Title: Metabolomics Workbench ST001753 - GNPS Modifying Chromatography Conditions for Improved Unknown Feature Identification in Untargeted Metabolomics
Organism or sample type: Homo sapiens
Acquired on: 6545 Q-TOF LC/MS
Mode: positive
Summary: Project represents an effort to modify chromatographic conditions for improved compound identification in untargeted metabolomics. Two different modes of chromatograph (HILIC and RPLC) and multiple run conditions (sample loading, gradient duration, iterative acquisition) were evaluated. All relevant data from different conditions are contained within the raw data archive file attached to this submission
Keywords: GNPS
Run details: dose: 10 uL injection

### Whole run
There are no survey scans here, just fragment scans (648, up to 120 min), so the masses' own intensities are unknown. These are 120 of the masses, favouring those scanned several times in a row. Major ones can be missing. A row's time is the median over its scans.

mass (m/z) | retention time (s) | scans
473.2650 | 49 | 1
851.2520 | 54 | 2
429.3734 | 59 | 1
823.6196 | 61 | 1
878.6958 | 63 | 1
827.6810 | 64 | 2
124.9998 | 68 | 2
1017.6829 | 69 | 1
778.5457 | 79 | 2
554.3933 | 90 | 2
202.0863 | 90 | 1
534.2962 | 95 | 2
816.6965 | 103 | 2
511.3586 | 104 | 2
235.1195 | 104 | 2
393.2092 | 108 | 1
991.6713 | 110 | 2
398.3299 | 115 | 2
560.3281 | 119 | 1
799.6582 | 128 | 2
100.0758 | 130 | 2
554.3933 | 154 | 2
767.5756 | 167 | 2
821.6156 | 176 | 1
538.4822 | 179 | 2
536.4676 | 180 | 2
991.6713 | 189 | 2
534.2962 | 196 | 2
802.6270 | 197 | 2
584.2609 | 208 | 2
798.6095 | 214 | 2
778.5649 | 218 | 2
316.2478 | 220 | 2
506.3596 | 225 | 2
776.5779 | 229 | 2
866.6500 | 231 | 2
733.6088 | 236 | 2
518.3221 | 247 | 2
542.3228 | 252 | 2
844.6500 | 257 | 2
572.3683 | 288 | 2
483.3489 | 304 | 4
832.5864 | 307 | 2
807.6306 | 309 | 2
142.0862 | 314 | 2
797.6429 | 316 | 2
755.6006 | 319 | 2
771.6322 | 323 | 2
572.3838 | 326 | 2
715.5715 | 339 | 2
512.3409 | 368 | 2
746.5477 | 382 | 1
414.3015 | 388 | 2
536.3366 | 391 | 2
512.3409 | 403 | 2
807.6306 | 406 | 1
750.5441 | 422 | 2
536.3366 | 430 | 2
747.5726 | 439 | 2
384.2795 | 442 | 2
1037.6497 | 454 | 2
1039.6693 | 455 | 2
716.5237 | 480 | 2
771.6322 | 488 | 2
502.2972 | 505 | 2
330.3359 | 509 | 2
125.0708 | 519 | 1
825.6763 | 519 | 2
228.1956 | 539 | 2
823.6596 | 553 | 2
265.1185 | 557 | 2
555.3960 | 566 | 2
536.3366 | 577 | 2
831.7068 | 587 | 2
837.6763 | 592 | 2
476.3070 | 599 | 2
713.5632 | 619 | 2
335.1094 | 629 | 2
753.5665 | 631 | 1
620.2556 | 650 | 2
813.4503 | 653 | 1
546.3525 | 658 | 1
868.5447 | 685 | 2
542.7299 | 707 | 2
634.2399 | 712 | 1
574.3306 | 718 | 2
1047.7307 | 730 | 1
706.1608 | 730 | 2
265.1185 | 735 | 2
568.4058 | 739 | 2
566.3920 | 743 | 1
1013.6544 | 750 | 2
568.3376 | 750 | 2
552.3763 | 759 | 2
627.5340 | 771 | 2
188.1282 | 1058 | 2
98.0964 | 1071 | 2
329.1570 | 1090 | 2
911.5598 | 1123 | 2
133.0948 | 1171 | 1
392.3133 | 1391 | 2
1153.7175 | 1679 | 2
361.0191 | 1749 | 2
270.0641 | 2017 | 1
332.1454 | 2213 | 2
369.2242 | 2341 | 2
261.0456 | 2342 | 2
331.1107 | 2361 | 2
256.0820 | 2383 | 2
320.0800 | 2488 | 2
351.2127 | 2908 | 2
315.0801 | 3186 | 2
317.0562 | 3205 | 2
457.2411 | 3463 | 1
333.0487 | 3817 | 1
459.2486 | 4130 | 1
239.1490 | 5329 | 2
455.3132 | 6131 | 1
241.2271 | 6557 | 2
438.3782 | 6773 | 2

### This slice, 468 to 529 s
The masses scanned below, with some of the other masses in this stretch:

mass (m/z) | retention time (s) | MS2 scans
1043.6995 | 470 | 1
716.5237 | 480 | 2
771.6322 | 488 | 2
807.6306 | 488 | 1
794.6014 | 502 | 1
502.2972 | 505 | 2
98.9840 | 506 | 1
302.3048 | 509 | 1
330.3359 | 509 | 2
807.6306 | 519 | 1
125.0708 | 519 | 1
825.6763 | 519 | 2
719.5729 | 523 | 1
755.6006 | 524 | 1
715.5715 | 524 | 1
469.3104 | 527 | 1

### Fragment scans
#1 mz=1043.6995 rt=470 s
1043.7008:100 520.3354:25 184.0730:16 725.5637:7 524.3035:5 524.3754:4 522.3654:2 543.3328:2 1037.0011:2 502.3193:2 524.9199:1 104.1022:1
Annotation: Best ion formula, uncertain: C52H105N2O14P2+. This ion alone may not settle the call.

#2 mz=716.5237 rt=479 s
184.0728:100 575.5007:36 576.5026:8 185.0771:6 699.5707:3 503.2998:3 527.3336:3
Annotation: Composition C39H75NO8P+; not identified further. Confidence 1.00. Likely class: Glycerophospholipids.
Peak assignments: 575.5007 = C37H67O4+

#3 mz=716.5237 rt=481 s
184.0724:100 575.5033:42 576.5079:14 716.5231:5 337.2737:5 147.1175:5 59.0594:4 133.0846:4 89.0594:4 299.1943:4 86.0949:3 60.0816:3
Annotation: Composition C39H75NO8P+; not identified further. Confidence 1.00.
Peak assignments: 716.5231 = precursor; 575.5033 = C37H67O4+; 337.2737 = C21H37O3+; 147.1175 = C11H15+

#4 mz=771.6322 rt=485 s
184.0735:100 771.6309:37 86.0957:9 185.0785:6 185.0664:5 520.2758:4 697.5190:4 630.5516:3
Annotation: Lipid SM 39:2;O2 (C44H87N2O6P, [M+H]+); chains and positions are not fixed. Confidence 0.94.
Peak assignments: 771.6309 = precursor; 86.0957 = C5H12N+

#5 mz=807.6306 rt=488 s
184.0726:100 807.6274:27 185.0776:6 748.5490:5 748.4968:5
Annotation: Best ion formula, uncertain: C45H89N2NaO6P+. This ion alone may not settle the call. Confidence 0.82.

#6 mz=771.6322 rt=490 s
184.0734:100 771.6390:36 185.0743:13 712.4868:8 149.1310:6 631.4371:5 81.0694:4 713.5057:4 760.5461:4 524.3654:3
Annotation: Probably SM 39:2;O2, C44H87N2O6P, as [M+H]+. A better scan would help confirm this. Confidence 0.80.
Peak assignments: 771.6390 = precursor; 81.0694 = C6H9+

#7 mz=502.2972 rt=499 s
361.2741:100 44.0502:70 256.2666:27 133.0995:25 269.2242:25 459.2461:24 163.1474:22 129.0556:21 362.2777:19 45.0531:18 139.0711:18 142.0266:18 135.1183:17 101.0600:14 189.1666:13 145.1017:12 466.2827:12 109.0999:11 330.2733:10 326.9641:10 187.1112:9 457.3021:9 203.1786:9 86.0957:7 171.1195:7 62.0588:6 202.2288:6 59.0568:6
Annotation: Low-mass fragments fit 163.1474 C12H19+, 145.1017 C11H13+, 86.0957 C5H12N+, 62.0588 C2H8NO+, 44.0502 C2H6N+.

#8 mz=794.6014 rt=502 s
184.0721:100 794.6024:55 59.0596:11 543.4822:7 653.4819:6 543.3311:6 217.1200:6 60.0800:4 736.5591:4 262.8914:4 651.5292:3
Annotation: A weak lead: PC O-38:5, C46H84NO7P, [M+H]+. Confidence 0.51.
Peak assignments: 794.6024 = precursor; 60.0800 = C3H10N+

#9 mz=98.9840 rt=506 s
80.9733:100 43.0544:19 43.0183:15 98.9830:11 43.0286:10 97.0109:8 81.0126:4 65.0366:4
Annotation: Best ion formula, uncertain: H4O4P+. Possibly formed in the source. Confidence 0.75.
Peak assignments: 98.9830 = precursor; 80.9733 = H2O3P+

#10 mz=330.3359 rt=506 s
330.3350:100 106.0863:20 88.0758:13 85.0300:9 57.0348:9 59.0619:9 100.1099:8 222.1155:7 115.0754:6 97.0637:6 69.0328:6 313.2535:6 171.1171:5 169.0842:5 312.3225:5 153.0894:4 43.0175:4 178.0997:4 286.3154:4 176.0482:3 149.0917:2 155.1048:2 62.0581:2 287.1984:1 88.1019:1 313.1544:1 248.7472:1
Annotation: Best ion formula, uncertain: C20H44NO2+.

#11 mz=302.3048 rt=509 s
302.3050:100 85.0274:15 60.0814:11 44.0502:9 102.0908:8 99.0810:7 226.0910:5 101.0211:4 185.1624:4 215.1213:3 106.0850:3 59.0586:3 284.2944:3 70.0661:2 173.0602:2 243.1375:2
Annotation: Composition C18H40NO2+; not identified further. Confidence 0.92.
Structure candidates for C18H36O2 [M+NH4]+, most likely first: stearic acid, CCCCCCCCCCCCCCCCCC(=O)O (0.29); Palmityl acetate, CCCCCCCCCCCCCCCCOC(C)=O (0.04); none of these (0.67)
Peak assignments: 302.3050 = precursor; 284.2944 = C18H38NO+; 106.0850 = C4H12NO2+; 102.0908 = C5H12NO+; 99.0810 = C6H11O+; 70.0661 = C4H8N+; 60.0814 = C3H10N+; 44.0502 = C2H6N+

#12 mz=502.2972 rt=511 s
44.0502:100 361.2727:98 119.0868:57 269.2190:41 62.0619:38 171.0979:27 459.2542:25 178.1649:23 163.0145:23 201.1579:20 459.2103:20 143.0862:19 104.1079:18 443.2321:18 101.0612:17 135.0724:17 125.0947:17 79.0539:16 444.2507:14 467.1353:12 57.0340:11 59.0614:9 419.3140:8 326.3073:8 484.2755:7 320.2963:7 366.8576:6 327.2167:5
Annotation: Low-mass fragments fit 143.0862 C11H11+, 104.1079 C5H14NO+, 79.0539 C6H7+, 59.0614 C2H7N2+, 57.0340 C3H5O+, 44.0502 C2H6N+. Often a marker: 104.1079 (choline); isomers are possible.

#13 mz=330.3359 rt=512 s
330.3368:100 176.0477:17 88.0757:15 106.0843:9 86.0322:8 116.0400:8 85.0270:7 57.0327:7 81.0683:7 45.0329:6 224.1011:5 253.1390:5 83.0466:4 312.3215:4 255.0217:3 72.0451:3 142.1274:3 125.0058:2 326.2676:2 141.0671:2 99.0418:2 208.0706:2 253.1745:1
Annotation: Best ion formula, uncertain: C20H44NO2+. A better scan would help confirm this.

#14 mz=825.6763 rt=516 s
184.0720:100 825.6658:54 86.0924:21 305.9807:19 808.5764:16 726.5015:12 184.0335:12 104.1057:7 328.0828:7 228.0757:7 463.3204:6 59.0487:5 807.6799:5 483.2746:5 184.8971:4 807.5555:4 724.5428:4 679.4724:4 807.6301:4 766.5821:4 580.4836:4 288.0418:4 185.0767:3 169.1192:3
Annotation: Low-mass fragments fit 104.1057 C5H14NO+, 59.0487 C3H7O+.

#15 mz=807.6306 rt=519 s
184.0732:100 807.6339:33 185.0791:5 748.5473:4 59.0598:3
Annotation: Best ion formula, uncertain: C45H89N2NaO6P+. This ion alone may not settle the call. Confidence 0.70.

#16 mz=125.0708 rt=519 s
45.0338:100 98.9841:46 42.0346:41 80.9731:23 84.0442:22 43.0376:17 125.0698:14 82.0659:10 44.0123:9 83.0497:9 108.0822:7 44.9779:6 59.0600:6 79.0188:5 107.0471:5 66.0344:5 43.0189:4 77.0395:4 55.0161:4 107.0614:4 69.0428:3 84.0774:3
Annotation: Ion C6H9N2O+, likely [M+H]+ of C6H8N2O; structure open. Confidence 0.84.
Structure candidates for C6H8N2O [M+H]+, most likely first: 4,6-dimethyl-1H-pyrimidin-2-one, Cc1cc(C)[nH]c(=O)n1 (0.16); 2-[(Z)-1-aminoethenyliminomethyl]prop-2-enal, C=C(C=O)C=NC(=C)N (0.06); none of these (0.78)
Peak assignments: 125.0698 = precursor; 84.0442 = C4H6NO+; 83.0497 = C5H7O+; 82.0659 = C5H8N+; 79.0188 = C5H3O+; 66.0344 = C4H4N+; 59.0600 = C2H7N2+; 45.0338 = C2H5O+; 44.0123 = CH2NO+; 43.0189 = C2H3O+; 42.0346 = C2H4N+

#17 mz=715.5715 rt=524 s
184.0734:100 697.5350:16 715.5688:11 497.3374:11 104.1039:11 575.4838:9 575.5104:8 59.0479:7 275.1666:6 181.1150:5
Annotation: sphingomyelin; SM 35:2;O2; C40H79N2O6P; [M+H]+. Only the total of carbons and double bonds is known.
Peak assignments: 715.5688 = precursor; 697.5350 = C40H76NO6P+•; 59.0479 = C3H7O+

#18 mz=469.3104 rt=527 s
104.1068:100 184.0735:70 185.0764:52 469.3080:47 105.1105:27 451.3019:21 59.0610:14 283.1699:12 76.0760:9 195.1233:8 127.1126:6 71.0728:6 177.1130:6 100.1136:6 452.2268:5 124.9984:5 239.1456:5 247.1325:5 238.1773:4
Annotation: Low-mass fragments fit 127.1126 C8H15O+, 104.1068 C5H14NO+, 76.0760 C3H10NO+, 59.0610 C2H7N2+. Often a marker: 104.1068 (choline); isomers are possible.

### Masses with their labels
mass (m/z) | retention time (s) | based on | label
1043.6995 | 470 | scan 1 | tentatively C52H105N2O14P2+
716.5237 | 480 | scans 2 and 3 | C39H75NO8P+
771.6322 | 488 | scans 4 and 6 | SM 39:2;O2, C44H87N2O6P [M+H]+
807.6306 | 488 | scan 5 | tentatively C45H89N2NaO6P+
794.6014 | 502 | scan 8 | tentatively PC O-38:5, C46H84NO7P [M+H]+
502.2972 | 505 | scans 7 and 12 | no label
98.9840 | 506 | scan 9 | tentatively H4O4P+
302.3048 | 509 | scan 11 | C18H40NO2+
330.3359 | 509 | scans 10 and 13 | tentatively C20H44NO2+
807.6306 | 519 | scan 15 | tentatively C45H89N2NaO6P+
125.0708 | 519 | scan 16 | probably C6H8N2O [M+H]+
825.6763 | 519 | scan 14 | no label
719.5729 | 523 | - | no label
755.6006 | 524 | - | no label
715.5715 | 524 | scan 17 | SM 35:2;O2, C40H79N2O6P [M+H]+
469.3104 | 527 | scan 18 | no label